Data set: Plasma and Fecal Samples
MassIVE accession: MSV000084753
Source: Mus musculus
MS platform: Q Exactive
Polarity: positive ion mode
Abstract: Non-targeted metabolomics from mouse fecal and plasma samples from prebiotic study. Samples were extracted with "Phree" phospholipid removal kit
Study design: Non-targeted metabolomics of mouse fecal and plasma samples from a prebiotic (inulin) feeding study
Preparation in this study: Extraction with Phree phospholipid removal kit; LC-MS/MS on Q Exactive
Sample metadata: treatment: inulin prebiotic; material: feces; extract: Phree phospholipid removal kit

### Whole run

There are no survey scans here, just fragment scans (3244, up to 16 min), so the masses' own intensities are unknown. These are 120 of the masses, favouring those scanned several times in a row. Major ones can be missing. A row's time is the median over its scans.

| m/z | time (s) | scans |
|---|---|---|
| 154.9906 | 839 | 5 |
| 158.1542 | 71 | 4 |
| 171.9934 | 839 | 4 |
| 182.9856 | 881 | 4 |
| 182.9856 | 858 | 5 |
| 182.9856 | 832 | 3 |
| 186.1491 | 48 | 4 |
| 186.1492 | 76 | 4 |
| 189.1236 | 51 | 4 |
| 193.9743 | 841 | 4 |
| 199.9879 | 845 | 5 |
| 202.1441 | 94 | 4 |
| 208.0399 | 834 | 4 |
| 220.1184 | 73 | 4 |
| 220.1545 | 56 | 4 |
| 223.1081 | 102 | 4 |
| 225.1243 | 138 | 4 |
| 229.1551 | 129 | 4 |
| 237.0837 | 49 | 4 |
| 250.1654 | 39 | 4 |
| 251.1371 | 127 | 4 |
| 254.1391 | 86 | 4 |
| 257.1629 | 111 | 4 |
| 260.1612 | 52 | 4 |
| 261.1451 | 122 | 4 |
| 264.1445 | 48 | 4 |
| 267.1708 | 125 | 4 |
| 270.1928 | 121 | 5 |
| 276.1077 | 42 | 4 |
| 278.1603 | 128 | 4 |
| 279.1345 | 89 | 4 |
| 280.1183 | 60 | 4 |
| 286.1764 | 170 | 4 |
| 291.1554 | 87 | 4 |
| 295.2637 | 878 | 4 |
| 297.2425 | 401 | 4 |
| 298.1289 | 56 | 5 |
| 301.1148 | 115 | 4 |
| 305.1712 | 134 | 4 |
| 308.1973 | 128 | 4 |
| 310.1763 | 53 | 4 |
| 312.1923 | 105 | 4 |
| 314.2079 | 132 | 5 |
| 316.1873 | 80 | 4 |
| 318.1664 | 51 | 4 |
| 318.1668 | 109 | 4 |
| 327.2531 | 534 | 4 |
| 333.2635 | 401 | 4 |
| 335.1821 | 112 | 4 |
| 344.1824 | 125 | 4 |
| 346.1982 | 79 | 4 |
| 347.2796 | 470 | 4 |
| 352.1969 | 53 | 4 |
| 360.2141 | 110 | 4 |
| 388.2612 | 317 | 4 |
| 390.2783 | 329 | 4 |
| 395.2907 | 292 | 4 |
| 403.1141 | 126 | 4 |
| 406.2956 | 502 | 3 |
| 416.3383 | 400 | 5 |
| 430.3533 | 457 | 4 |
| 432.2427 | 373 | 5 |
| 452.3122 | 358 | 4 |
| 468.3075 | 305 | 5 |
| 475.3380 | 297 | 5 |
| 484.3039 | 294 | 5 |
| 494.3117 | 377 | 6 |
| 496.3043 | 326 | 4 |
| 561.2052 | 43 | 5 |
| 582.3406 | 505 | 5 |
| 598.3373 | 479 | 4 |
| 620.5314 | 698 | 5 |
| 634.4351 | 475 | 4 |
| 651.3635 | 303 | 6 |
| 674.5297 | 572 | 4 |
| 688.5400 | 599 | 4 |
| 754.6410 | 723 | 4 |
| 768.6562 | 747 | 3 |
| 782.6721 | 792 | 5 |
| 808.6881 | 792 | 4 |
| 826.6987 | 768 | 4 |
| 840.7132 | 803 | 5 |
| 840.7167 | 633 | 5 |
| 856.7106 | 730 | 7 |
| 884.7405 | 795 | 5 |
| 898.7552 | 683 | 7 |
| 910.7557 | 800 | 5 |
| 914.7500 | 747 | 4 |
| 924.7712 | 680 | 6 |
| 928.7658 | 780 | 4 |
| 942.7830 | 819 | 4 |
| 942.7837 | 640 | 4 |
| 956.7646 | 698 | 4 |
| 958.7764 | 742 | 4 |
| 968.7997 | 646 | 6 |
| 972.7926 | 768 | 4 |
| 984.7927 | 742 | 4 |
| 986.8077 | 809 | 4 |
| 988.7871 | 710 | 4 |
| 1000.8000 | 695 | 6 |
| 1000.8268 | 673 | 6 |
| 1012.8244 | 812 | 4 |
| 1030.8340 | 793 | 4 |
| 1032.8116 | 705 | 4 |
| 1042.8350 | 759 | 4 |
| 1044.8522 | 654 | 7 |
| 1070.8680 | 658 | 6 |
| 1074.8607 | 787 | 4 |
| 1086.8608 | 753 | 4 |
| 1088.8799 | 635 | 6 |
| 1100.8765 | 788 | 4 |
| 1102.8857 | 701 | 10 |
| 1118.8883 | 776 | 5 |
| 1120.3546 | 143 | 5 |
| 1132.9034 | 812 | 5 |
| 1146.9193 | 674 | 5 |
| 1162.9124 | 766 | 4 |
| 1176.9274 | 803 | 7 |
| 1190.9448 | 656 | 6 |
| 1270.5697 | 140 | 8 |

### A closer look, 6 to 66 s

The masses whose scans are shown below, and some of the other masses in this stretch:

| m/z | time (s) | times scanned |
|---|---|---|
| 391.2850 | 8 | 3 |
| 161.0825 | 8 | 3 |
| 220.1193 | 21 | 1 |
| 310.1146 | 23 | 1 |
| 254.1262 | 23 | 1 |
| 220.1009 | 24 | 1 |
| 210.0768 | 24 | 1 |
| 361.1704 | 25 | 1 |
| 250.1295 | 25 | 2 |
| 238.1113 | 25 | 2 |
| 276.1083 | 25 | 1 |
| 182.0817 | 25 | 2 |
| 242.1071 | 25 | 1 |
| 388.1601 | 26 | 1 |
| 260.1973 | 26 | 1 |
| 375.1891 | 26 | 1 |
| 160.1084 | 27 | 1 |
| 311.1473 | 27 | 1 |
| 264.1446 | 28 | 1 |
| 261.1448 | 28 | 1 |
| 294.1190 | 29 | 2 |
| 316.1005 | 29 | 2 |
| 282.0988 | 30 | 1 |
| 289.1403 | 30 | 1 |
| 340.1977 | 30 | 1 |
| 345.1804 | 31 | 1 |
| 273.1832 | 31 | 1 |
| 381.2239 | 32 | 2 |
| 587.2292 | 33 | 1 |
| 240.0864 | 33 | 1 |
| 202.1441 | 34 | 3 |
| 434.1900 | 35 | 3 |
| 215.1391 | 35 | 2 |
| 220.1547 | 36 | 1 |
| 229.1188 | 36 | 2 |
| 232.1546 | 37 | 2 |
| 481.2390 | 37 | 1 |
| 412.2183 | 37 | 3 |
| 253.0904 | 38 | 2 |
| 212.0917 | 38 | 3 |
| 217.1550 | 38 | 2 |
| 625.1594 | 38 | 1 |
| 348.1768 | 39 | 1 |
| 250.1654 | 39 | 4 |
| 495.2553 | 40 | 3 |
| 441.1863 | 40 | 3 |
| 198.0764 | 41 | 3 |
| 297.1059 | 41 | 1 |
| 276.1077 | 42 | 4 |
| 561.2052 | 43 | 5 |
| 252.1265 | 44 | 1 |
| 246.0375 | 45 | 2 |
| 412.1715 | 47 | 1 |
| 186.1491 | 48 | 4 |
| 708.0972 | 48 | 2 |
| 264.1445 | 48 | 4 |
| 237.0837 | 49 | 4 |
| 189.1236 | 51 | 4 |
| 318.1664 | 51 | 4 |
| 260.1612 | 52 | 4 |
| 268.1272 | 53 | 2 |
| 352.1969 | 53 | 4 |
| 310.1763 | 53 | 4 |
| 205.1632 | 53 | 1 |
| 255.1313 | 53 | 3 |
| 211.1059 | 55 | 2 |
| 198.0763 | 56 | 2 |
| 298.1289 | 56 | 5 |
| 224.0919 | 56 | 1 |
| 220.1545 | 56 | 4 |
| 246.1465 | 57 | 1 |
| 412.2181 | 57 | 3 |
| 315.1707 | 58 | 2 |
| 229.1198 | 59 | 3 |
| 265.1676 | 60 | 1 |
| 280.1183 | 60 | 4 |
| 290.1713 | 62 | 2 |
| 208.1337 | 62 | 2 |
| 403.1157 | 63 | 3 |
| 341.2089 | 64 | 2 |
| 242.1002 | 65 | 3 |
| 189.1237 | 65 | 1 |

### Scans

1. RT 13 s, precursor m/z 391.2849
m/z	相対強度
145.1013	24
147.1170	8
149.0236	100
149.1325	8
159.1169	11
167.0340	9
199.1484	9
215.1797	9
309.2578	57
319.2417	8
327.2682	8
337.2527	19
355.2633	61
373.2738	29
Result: [M+H]+ of C24H38O4; probably 12-Ketolithocholic acid, CC(CCC(=O)O)C1CCC2C3CCC4CC(O)CCC4(C)C3CC(=O)C12C or a near isomer. (p = 0.77). Likely class: Steroids and steroid derivatives.
Assigned peaks: 145.1013 C11H13+ | 147.1170 C11H15+ | 149.0236 C8H5O3+ | 149.1325 C11H17+ | 159.1169 C12H15+ | 167.0340 C8H7O4+ | 199.1484 C15H19+ | 215.1797 C16H23+ | 309.2578 C23H33+ | 319.2417 C24H31+ | 327.2682 C23H35O+ loss of CH2O2 + H2O | 337.2527 C24H33O+ loss of 3 H2O | 355.2633 C24H35O2+ loss of 2 H2O | 373.2738 C24H37O3+ loss of H2O
Chance of each structure for C24H38O4 [M+H]+: 12-Ketolithocholic acid, CC(CCC(=O)O)C1CCC2C3CCC4CC(O)CCC4(C)C3CC(=O)C12C (0.20) | 3beta-Hydroxy-11-oxo-5beta-cholan-24-oic Acid, CC(CCC(=O)O)C1CCC2C3CCC4CC(O)CCC4(C)C3C(=O)CC12C (0.12) | 3alpha,7beta-Dihydroxy-5beta-chol-22-en-24-oic Acid, CC(C=CC(=O)O)C1CCC2C3C(O)CC4CC(O)CCC4(C)C3CCC12C (0.06) | 7beta-Hydroxy-12-oxo-5beta-cholan-24-oic Acid, CC(CCC(=O)O)C1CCC2C3C(O)CC4CCCCC4(C)C3CC(=O)C12C (0.05) | other (0.57)

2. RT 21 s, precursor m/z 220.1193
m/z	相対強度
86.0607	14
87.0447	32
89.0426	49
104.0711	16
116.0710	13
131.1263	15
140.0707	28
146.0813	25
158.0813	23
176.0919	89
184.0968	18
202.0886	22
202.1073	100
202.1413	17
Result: Fragments with one fitting formula: 146.0813 C6H12NO3+, 116.0710 C5H10NO2+, 104.0711 C4H10NO2+, 87.0447 C4H7O2+, 86.0607 C4H8NO+.

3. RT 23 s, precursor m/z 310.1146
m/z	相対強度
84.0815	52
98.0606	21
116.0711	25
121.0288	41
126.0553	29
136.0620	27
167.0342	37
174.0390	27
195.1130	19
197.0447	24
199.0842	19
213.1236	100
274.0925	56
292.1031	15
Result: The ion is C11H20NO9+. (p = 1.00).
Assigned peaks: 84.0815 C5H10N+ | 98.0606 C5H8NO+ | 116.0711 C5H10NO2+ | 121.0288 C7H5O2+ | 126.0553 C6H8NO2+ | 167.0342 C8H7O4+ | 197.0447 C9H9O5+ | 199.0842 C9H13NO4+• | 274.0925 C11H16NO7+ loss of 2 H2O | 292.1031 C11H18NO8+ loss of H2O

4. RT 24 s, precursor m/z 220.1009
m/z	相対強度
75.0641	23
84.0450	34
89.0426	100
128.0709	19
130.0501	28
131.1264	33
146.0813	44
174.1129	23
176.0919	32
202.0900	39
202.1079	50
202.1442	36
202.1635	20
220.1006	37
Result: Tentatively 5-(3-methylsulfanylpropylamino)-5-oxopentanoic acid, CSCCCNC(=O)CCCC(=O)O (C9H17NO3S, [M+H]+). (p = 0.61).
Assigned peaks: 84.0450 C4H6NO+ | 89.0426 C4H9S+ | 128.0709 C6H10NO2+ loss of C3H8OS | 130.0501 C5H8NO3+ loss of C4H10S | 146.0813 C6H12NO3+ loss of C3H6S | 174.1129 C8H16NO3+ loss of CH2S | 202.0900 C9H16NO2S+ loss of H2O | 220.1006 C9H18NO3S+ precursor
Chance of each structure for C9H17NO3S [M+H]+: 5-(3-methylsulfanylpropylamino)-5-oxopentanoic acid, CSCCCNC(=O)CCCC(=O)O (0.61) | 4-(4-methylsulfanylbutanoylamino)butanoic acid, CSCCCC(=O)NCCCC(=O)O (0.03) | other (0.36)

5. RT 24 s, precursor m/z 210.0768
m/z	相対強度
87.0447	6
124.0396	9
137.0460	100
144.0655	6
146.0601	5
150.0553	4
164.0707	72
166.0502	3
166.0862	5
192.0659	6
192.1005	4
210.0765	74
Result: Likely formula C10H11NO4 ([M+H]+, ion C10H12NO4+).

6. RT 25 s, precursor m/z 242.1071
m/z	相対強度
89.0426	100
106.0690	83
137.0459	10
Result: Formula candidates: C9H16N5OS+ 0.72. Top candidate: [M+H]+ of C9H15N5OS. If C9H16N5OS+: fragment formulas: 137.0459 C5H5N4O+, 106.0690 C4H12NS+, 89.0426 C4H9S+.

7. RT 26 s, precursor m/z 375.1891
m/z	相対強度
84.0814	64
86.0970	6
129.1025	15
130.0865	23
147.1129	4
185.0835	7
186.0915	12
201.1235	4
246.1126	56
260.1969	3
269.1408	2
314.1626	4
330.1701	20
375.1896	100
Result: Fragments with one fitting formula: 147.1129 C6H15N2O2+, 130.0865 C6H12NO2+, 129.1025 C6H13N2O+, 86.0970 C5H12N+, 84.0814 C5H10N+. Often a marker: 84.0814 (lysine or pipecolate immonium); isomers are possible.

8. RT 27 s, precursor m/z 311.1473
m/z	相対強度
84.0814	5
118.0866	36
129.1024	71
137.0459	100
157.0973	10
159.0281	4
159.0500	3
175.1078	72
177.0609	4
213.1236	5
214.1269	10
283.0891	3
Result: Fragments with one fitting formula: 129.1024 C6H13N2O+, 118.0866 C5H12NO2+.

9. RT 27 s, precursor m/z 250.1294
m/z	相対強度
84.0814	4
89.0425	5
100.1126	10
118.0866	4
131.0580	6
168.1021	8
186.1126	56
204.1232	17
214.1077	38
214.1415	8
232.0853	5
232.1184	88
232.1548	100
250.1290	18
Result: Ion formula probably C10H20NO6+. Another ion of the same compound would help confirm this. (p = 0.87).
Assigned peaks: 84.0814 C5H10N+ | 100.1126 C6H14N+ | 118.0866 C5H12NO2+ | 168.1021 C9H14NO2+ | 186.1126 C9H16NO3+ loss of CH2O2 + H2O | 204.1232 C9H18NO4+ loss of CH2O2 | 214.1077 C10H16NO4+ loss of 2 H2O | 232.1184 C10H18NO5+ loss of H2O | 250.1290 C10H20NO6+ precursor

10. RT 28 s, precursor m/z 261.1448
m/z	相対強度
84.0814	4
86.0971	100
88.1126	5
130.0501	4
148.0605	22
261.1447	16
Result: Likely formula C11H20N2O5 ([M+H]+, ion C11H21N2O5+). (p = 0.98). Likely class: Carboxylic acids and derivatives.
Assigned peaks: 86.0971 C5H12N+ | 88.1126 C5H14N+ | 130.0501 C5H8NO3+ | 148.0605 C5H10NO4+ | 261.1447 C11H21N2O5+ precursor
Chance of each structure for C11H20N2O5 [M+H]+: Isoleucylglutamate, CCC(C)C(N)C(=O)NC(CCC(=O)O)C(=O)O (0.16) | Leu-Glu, CC(C)CC(N)C(=O)NC(CCC(=O)O)C(=O)O (0.08) | other (0.76)

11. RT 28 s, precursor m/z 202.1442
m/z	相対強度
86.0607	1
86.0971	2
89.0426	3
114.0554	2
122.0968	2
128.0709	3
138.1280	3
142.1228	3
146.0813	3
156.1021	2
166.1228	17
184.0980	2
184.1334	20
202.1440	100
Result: Ion formula probably C10H20NO3+. (p = 0.86).
Assigned peaks: 86.0607 C4H8NO+ | 86.0971 C5H12N+ | 114.0554 C5H8NO2+ loss of C5H12O | 122.0968 C8H12N+ | 128.0709 C6H10NO2+ loss of C4H10O | 138.1280 C9H16N+ loss of CH2O2 + H2O | 142.1228 C8H16NO+ loss of C2H4O2 | 146.0813 C6H12NO3+ loss of C4H8 | 156.1021 C8H14NO2+ loss of C2H6O | 166.1228 C10H16NO+ loss of 2 H2O | 184.1334 C10H18NO2+ loss of H2O | 202.1440 C10H20NO3+ precursor

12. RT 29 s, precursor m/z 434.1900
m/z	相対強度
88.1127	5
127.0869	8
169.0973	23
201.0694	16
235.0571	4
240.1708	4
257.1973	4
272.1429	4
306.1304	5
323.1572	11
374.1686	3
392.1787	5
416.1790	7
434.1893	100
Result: Likely formula C17H31N5O4S2 ([M+H]+, ion C17H32N5O4S2+). (p = 0.85). Likely class: Carboxylic acids and derivatives.
Assigned peaks: 88.1127 C5H14N+ | 127.0869 C6H11N2O+ | 169.0973 C8H13N2O2+ | 240.1708 C12H22N3O2+ | 257.1973 C12H25N4O2+ | 272.1429 C12H22N3O2S+ | 306.1304 C12H24N3O2S2+ | 323.1572 C12H27N4O2S2+ | 374.1686 C15H28N5O2S2+ loss of C2H4O2 | 392.1787 C15H30N5O3S2+ loss of C2H2O | 416.1790 C17H30N5O3S2+ loss of H2O | 434.1893 C17H32N5O4S2+ precursor

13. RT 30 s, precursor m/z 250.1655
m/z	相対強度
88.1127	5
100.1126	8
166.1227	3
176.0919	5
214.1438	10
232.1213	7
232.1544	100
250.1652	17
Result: Likely formula C11H23NO5 ([M+H]+, ion C11H24NO5+). (p = 0.99). Likely class: Organooxygen compounds.
Assigned peaks: 88.1127 C5H14N+ | 100.1126 C6H14N+ | 176.0919 C7H14NO4+ loss of C4H10O | 214.1438 C11H20NO3+ loss of 2 H2O | 232.1544 C11H22NO4+ loss of H2O | 250.1652 C11H24NO5+ precursor
Chance of each structure for C11H23NO5 [M+H]+: 3,4,5,6-tetrahydroxy-2-(pentylamino)hexanal, CCCCCNC(C=O)C(O)C(O)C(O)CO (0.09) | CC(C)CCNCC1OC(O)(CO)C(O)C1O (0.04) | CC(C)CCNC(C=O)C(O)C(O)C(O)CO (in silico) (0.03) | other (0.84)

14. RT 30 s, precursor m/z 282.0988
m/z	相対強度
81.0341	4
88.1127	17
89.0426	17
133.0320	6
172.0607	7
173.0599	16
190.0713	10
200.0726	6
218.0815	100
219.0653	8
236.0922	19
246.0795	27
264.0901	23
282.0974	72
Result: Likely formula C13H15NO6 ([M+H]+, ion C13H16NO6+). (p = 0.83). Likely class: Carboxylic acids and derivatives.
Assigned peaks: 81.0341 C5H5O+ | 172.0607 C7H10NO4+ | 173.0599 C11H9O2+ | 190.0713 C7H12NO5+ loss of C6H4O | 218.0815 C12H12NO3+ loss of CH2O2 + H2O | 219.0653 C12H11O4+ loss of CH5NO2 | 236.0922 C12H14NO4+ loss of CH2O2 | 282.0974 C13H16NO6+ precursor

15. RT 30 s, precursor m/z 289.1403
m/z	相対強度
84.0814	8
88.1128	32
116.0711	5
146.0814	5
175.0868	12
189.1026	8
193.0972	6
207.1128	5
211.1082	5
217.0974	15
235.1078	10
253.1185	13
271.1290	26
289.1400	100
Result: Likely formula C12H20N2O6 ([M+H]+, ion C12H21N2O6+). (p = 0.90).
Assigned peaks: 84.0814 C5H10N+ | 88.1128 C5H14N+ | 116.0711 C5H10NO2+ | 146.0814 C6H12NO3+ | 175.0868 C10H11N2O+ | 189.1026 C11H13N2O+ | 193.0972 C10H13N2O2+ | 207.1128 C11H15N2O2+ | 211.1082 C10H15N2O3+ loss of C2H6O3 | 217.0974 C12H13N2O2+ | 235.1078 C12H15N2O3+ loss of 3 H2O | 253.1185 C12H17N2O4+ loss of 2 H2O | 271.1290 C12H19N2O5+ loss of H2O | 289.1400 C12H21N2O6+ precursor
Chance of each structure for C12H20N2O6 [M+H]+: 4-[6-(2,3,4-trihydroxybutyl)pyrazin-2-yl]butane-1,2,3-triol, OCC(O)C(O)Cc1cncc(CC(O)C(O)CO)n1 (0.07) | 4-[5-(2,3,4-trihydroxybutyl)pyrazin-2-yl]butane-1,2,3-triol, OCC(O)C(O)Cc1cnc(CC(O)C(O)CO)cn1 (in silico) (0.05) | other (0.88)

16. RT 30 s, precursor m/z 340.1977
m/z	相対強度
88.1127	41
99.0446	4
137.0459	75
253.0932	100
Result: Fragments with one fitting formula: 137.0459 C5H5N4O+, 88.1127 C5H14N+.

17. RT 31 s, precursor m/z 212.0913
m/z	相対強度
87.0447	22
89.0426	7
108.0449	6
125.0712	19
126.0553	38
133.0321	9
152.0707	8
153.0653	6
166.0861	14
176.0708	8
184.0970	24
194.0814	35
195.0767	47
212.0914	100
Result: Likely formula C10H13NO4 ([M+H]+, ion C10H14NO4+). This scan alone may not settle the call. (p = 0.76).
Assigned peaks: 87.0447 C4H7O2+ | 108.0449 C6H6NO+ | 126.0553 C6H8NO2+ loss of C4H6O2 | 152.0707 C8H10NO2+ loss of C2H4O2 | 166.0861 C9H12NO2+ loss of CH2O2 | 176.0708 C10H10NO2+ loss of 2 H2O | 184.0970 C9H14NO3+ loss of CO | 194.0814 C10H12NO3+ loss of H2O | 212.0914 C10H14NO4+ precursor

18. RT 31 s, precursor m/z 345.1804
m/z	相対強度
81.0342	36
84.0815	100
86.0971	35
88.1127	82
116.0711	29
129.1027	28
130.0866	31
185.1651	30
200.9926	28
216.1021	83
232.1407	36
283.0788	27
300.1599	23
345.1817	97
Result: Ion formula probably C19H25N2O4+. This scan alone may not settle the call. (p = 0.82).
Assigned peaks: 81.0342 C5H5O+ | 84.0815 C5H10N+ | 86.0971 C5H12N+ | 88.1127 C5H14N+ | 116.0711 C5H10NO2+ | 129.1027 C6H13N2O+ | 130.0866 C6H12NO2+ | 216.1021 C13H14NO2+ | 300.1599 C18H22NO3+ loss of CH3NO | 345.1817 C19H25N2O4+ precursor

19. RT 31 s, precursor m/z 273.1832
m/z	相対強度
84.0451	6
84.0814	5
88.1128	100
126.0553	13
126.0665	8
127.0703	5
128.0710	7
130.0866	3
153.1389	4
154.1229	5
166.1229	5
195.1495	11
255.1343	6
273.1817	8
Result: Ion formula probably C13H25N2O4+. (p = 0.68).
Assigned peaks: 84.0451 C4H6NO+ | 84.0814 C5H10N+ | 88.1128 C5H14N+ | 126.0553 C6H8NO2+ | 128.0710 C6H10NO2+ | 154.1229 C9H16NO+ | 166.1229 C10H16NO+ | 195.1495 C11H19N2O+ loss of C2H6O3 | 273.1817 C13H25N2O4+ precursor

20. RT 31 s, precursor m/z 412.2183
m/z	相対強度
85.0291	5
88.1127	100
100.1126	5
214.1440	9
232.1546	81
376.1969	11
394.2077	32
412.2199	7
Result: Ion formula probably C17H34NO10+. (p = 0.82). Likely class: Organooxygen compounds.
Assigned peaks: 85.0291 C4H5O2+ | 88.1127 C5H14N+ | 100.1126 C6H14N+ | 214.1440 C11H20NO3+ | 232.1546 C11H22NO4+ | 376.1969 C17H30NO8+ loss of 2 H2O | 394.2077 C17H32NO9+ loss of H2O | 412.2199 C17H34NO10+ precursor

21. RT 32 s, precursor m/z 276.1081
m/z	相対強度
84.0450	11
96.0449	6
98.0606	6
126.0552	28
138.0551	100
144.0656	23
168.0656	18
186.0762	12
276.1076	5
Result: The ion is C11H18NO7+. (p = 1.00). Likely class: Organooxygen compounds.
Assigned peaks: 84.0450 C4H6NO+ | 96.0449 C5H6NO+ | 98.0606 C5H8NO+ | 126.0552 C6H8NO2+ | 138.0551 C7H8NO2+ | 144.0656 C6H10NO3+ | 168.0656 C8H10NO3+ | 186.0762 C8H12NO4+ loss of C3H6O3 | 276.1076 C11H18NO7+ precursor

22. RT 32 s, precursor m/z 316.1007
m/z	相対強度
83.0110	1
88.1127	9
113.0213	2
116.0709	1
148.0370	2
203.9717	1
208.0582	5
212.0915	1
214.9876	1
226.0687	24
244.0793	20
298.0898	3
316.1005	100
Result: C11H19NO8, [M+Na]+: N-Acetylmuramic Acid or an isomer (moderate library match). CC(=O)NC1C(O)OC(CO)C(O)C1OC(C)C(=O)O. Compound class: Organooxygen compounds.
Assigned peaks: 83.0110 C2H4NaO2+ | 113.0213 C3H6NaO3+ | 148.0370 C6H7NNaO2+ | 208.0582 C8H11NNaO4+ | 226.0687 C8H13NNaO5+ loss of C3H6O3 | 244.0793 C8H15NNaO6+ loss of C3H4O2 | 298.0898 C11H17NNaO7+ loss of H2O | 316.1005 C11H19NNaO8+ precursor

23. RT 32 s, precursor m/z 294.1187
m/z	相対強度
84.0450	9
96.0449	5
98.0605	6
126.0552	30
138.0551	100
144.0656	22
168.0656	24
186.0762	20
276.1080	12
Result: Appears at about the same time as scan 22, and together they fit one molecule, C11H19NO8, as [M+Na]+ there and [M+H]+ here. [M+H]+ of N-Acetylmuramic Acid (C11H19NO8); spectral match. CC(=O)NC1C(O)OC(CO)C(O)C1OC(C)C(=O)O. Compound class: Organic oxygen compounds / Organooxygen compounds.
Assigned peaks: 84.0450 C4H6NO+ | 96.0449 C5H6NO+ | 98.0605 C5H8NO+ | 126.0552 C6H8NO2+ | 138.0551 C7H8NO2+ | 144.0656 C6H10NO3+ | 168.0656 C8H10NO3+ | 186.0762 C8H12NO4+ | 276.1080 C11H18NO7+ loss of H2O

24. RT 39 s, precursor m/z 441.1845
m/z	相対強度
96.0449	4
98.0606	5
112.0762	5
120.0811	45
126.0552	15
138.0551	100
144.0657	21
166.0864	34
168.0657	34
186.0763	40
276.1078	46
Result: Likely formula C20H28N2O9 ([M+H]+, ion C20H29N2O9+). (p = 1.00).
Assigned peaks: 96.0449 C5H6NO+ | 98.0606 C5H8NO+ | 112.0762 C6H10NO+ | 120.0811 C8H10N+ | 126.0552 C6H8NO2+ | 138.0551 C7H8NO2+ | 144.0657 C6H10NO3+ | 166.0864 C9H12NO2+ | 168.0657 C8H10NO3+ | 186.0763 C8H12NO4+ | 276.1078 C11H18NO7+

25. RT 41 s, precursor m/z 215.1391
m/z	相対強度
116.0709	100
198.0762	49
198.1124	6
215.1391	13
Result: Likely formula C10H18N2O3 ([M+H]+, ion C10H19N2O3+). (p = 0.93). Likely class: Carboxylic acids and derivatives.
Assigned peaks: 116.0709 C5H10NO2+ loss of C5H9NO | 198.1124 C10H16NO3+ loss of NH3 | 215.1391 C10H19N2O3+ precursor

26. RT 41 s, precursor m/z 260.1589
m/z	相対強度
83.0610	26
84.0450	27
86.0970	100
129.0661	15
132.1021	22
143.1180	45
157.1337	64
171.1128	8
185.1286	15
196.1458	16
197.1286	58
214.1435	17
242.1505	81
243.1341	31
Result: Fragments with one fitting formula: 132.1021 C6H14NO2+, 129.0661 C5H9N2O2+, 86.0970 C5H12N+. Often a marker: 86.0970 (leucine or isoleucine immonium); isomers are possible.

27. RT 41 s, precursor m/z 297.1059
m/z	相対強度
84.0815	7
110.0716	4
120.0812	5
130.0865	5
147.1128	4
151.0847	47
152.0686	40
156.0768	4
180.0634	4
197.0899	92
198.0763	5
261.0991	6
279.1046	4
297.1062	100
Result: Likely formula C11H18N2O6 ([M+Na]+, ion C11H18N2NaO6+). (p = 0.90). Likely class: Carboxylic acids and derivatives.
Assigned peaks: 84.0815 C5H10N+ | 120.0812 C8H10N+ | 130.0865 C6H12NO2+ | 147.1128 C6H15N2O2+ | 151.0847 C6H12N2NaO+ | 152.0686 C6H11NNaO2+ | 180.0634 C7H11NNaO3+ | 197.0899 C7H14N2NaO3+ | 198.0763 C9H12NO4+ loss of C2H6NNaO2 | 297.1062 C11H18N2NaO6+ precursor

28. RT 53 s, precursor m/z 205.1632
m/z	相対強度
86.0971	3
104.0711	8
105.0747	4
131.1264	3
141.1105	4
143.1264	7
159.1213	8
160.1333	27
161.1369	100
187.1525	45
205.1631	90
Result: The ion is C10H22NO3+. What was isolated is the M+1 isotope of that ion.

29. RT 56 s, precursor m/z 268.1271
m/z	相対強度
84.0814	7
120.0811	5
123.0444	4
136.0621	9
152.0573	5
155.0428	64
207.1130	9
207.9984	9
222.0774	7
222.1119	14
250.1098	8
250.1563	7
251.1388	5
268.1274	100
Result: Ion formula probably C10H19N3NaO4+. (p = 0.50).
Assigned peaks: 84.0814 C5H10N+ | 120.0811 C8H10N+ | 123.0444 C7H7O2+ | 155.0428 C4H8N2NaO3+ | 268.1274 C10H19N3NaO4+ precursor

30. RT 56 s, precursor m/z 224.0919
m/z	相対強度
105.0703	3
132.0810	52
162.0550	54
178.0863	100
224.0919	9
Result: The ion is C11H14NO4+. (p = 1.00). Likely class: Carboxylic acids and derivatives.
Assigned peaks: 132.0810 C9H10N+ loss of C2H4O4 | 162.0550 C9H8NO2+ loss of C2H6O2 | 178.0863 C10H12NO2+ loss of CH2O2 | 224.0919 C11H14NO4+ precursor

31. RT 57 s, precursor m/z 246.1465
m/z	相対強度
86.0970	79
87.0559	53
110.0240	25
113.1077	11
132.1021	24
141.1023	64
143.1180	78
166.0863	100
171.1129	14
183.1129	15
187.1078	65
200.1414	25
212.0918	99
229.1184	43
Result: [M+H]+ of C10H19N3O4; a weak lead is Asn-Leu, CC(C)CC(NC(=O)C(N)CC(N)=O)C(=O)O or something close to it. (p = 0.52). Likely class: Carboxylic acids and derivatives.
Assigned peaks: 86.0970 C5H12N+ | 87.0559 C3H7N2O+ | 110.0240 C5H4NO2+ | 113.1077 C6H13N2+ | 132.1021 C6H14NO2+ | 141.1023 C7H13N2O+ | 143.1180 C7H15N2O+ | 166.0863 C9H12NO2+ | 171.1129 C8H15N2O2+ loss of C2H5NO2 | 183.1129 C9H15N2O2+ loss of CH5NO2 | 187.1078 C8H15N2O3+ loss of C2H5NO | 229.1184 C10H17N2O4+ loss of NH3
Chance of each structure for C10H19N3O4 [M+H]+: Asn-Leu, CC(C)CC(NC(=O)C(N)CC(N)=O)C(=O)O (0.40) | Asparaginyl-Isoleucine, CCC(C)C(NC(=O)C(N)CC(N)=O)C(=O)O (0.05) | other (0.55)

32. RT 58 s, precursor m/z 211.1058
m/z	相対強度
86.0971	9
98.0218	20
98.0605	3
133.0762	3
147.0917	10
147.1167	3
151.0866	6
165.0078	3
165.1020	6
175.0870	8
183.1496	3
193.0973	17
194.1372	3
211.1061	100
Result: The ion is C8H16N2NaO3+. Another ion of the same compound would help confirm this.

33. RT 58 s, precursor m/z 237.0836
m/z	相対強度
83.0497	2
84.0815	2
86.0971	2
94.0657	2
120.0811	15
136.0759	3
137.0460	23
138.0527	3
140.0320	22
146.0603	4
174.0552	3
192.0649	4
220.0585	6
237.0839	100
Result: Ion formula probably C9H14N2NaO4+. (p = 0.59).
Assigned peaks: 83.0497 C5H7O+ | 84.0815 C5H10N+ | 86.0971 C5H12N+ | 94.0657 C6H8N+ | 120.0811 C8H10N+ | 136.0759 C8H10NO+ | 138.0527 C5H9NNaO2+ loss of C4H5NO2 | 140.0320 C4H7NNaO3+ loss of C5H7NO | 146.0603 C9H8NO+ | 220.0585 C9H11NNaO4+ loss of NH3 | 237.0839 C9H14N2NaO4+ precursor
Chance of each structure for C9H14N2O4 [M+Na]+: NC(=O)CCC(=O)N1CCCC1C(=O)O (in silico) (0.12) | other (0.88)

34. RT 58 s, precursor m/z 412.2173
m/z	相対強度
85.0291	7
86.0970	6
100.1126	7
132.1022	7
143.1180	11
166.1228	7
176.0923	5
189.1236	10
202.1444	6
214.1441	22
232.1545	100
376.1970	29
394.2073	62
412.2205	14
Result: Ion formula probably C17H34NO10+. (p = 0.56).
Assigned peaks: 85.0291 C4H5O2+ | 86.0970 C5H12N+ | 100.1126 C6H14N+ | 132.1022 C6H14NO2+ | 166.1228 C10H16NO+ | 176.0923 C7H14NO4+ | 202.1444 C10H20NO3+ | 214.1441 C11H20NO3+ | 232.1545 C11H22NO4+ | 376.1970 C17H30NO8+ loss of 2 H2O | 394.2073 C17H32NO9+ loss of H2O | 412.2205 C17H34NO10+ precursor

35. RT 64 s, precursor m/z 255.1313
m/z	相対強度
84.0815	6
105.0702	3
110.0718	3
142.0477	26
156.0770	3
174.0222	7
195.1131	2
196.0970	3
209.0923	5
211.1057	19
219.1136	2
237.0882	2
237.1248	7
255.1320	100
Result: Likely formula C10H20N2O4 ([M+Na]+, ion C10H20N2NaO4+). (p = 0.92). Likely class: Carboxylic acids and derivatives. This scan alone may not settle the call.
Assigned peaks: 84.0815 C5H10N+ | 105.0702 C8H9+ | 142.0477 C4H9NNaO3+ | 195.1131 C10H15N2O2+ | 196.0970 C10H14NO3+ | 211.1057 C8H16N2NaO3+ loss of C2H4O | 255.1320 C10H20N2NaO4+ precursor

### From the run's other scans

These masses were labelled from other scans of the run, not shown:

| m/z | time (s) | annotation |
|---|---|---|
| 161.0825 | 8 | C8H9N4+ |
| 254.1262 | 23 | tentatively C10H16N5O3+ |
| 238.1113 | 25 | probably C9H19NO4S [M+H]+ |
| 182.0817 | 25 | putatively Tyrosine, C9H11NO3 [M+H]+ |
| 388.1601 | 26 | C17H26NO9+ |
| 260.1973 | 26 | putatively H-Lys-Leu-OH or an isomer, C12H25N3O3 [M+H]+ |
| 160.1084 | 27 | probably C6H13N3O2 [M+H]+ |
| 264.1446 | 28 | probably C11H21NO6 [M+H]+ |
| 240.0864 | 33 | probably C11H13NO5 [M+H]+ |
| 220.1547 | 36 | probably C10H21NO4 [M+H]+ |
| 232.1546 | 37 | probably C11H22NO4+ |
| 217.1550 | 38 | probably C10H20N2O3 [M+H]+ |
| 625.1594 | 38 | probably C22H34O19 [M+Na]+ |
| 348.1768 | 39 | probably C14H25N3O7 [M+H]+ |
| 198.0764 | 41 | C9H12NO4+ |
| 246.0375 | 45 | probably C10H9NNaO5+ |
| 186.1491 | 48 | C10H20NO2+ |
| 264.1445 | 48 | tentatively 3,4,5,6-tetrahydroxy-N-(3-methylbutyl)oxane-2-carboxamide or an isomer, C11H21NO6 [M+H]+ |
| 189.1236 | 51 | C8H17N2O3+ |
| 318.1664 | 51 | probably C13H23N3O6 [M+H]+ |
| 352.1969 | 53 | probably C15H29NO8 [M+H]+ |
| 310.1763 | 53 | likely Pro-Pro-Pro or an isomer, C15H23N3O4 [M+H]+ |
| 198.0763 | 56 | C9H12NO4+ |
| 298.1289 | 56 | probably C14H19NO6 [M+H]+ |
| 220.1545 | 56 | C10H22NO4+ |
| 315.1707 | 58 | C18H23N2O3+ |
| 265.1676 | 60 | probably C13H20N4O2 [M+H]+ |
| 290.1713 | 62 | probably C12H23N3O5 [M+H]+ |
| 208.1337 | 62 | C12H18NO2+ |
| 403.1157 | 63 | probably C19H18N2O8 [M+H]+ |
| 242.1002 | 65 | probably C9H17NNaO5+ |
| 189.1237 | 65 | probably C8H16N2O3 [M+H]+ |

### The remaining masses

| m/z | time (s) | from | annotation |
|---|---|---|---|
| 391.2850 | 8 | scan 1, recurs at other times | likely 12-Ketolithocholic acid or an isomer, C24H38O4 [M+H]+ (perhaps background, or a peak's tail) |
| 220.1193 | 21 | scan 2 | no label |
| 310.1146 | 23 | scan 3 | C11H20NO9+ |
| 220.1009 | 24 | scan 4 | tentatively 5-(3-methylsulfanylpropylamino)-5-oxopentanoic acid, C9H17NO3S [M+H]+ |
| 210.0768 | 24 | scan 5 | probably C10H11NO4 [M+H]+ |
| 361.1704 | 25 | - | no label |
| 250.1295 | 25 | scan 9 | tentatively C10H20NO6+ |
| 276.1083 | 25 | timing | probably [M+H-H2O]+ of the molecule that gives 294.1190 (putatively N-Acetylmuramic Acid) |
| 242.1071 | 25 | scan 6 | no label |
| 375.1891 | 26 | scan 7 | no label |
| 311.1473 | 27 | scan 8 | no label |
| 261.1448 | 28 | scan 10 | probably C11H20N2O5 [M+H]+ |
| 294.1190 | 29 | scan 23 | putatively N-Acetylmuramic Acid, C11H19NO8 [M+H]+ |
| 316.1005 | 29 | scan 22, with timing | probably [M+Na]+ of the molecule that gives 294.1190 (putatively N-Acetylmuramic Acid) |
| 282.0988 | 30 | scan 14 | probably C13H15NO6 [M+H]+ |
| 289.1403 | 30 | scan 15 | probably C12H20N2O6 [M+H]+ |
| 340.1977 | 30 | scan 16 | no label |
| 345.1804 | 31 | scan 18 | tentatively C19H25N2O4+ |
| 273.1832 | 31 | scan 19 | tentatively C13H25N2O4+ |
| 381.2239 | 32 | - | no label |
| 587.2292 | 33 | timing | probably [2M+H]+ of the molecule that gives 294.1190 (putatively N-Acetylmuramic Acid) |
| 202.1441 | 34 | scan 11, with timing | probably [M+H-H2O]+ of the molecule that gives 220.1547 (C10H21NO4) |
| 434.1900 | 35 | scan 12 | probably C17H31N5O4S2 [M+H]+ |
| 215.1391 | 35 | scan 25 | probably C10H18N2O3 [M+H]+ |
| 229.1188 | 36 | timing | probably [M+NH4]+ of the molecule that gives 212.0917 (C10H13NO4) |
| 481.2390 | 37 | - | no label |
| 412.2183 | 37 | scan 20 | tentatively C17H34NO10+ |
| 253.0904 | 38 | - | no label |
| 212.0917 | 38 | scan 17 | probably C10H13NO4 [M+H]+ |
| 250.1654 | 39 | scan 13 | probably C11H23NO5 [M+H]+ |
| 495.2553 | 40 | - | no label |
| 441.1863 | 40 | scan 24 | probably C20H28N2O9 [M+H]+ |
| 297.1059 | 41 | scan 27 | probably C11H18N2O6 [M+Na]+ |
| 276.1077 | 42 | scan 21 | C11H18NO7+ |
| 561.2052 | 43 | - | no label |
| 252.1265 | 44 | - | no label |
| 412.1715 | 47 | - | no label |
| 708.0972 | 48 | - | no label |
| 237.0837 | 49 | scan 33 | tentatively C9H14N2NaO4+ |
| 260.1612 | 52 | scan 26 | no label |
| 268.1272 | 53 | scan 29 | tentatively C10H19N3NaO4+ |
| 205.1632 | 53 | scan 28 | perhaps an isotope peak of C10H22NO3+ |
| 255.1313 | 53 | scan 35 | probably C10H20N2O4 [M+Na]+ |
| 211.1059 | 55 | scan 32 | probably C8H16N2NaO3+ |
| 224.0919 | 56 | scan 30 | C11H14NO4+ |
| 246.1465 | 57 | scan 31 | tentatively Asn-Leu or an isomer, C10H19N3O4 [M+H]+ |
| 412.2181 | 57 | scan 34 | tentatively C17H34NO10+ |
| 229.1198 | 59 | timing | probably [M+H-NH3]+ of the molecule that gives 246.1465 (tentatively Asn-Leu or an isomer) |
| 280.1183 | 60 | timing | probably [M+H-H2O]+ of the molecule that gives 298.1289 (C14H19NO6) |
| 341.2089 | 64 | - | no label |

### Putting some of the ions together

- At 29 s, 4 masses probably come from one molecule, putatively N-Acetylmuramic Acid (C11H19NO8): 294.1190 [M+H]+, 316.1005 [M+Na]+, 276.1083 [M+H-H2O]+ and 587.2292 [2M+H]+.
- At 36 s, 2 masses probably come from one molecule, C10H21NO4: 220.1547 [M+H]+ and 202.1441 [M+H-H2O]+.
- At 38 s, 2 masses probably come from one molecule, C10H13NO4: 212.0917 [M+H]+ and 229.1188 [M+NH4]+.
- At 56 s, 2 masses probably come from one molecule, C14H19NO6: 298.1289 [M+H]+ and 280.1183 [M+H-H2O]+.
- At 57 s, 2 masses probably come from one molecule, tentatively Asn-Leu or an isomer (C10H19N3O4): 246.1465 [M+H]+ and 229.1198 [M+H-NH3]+.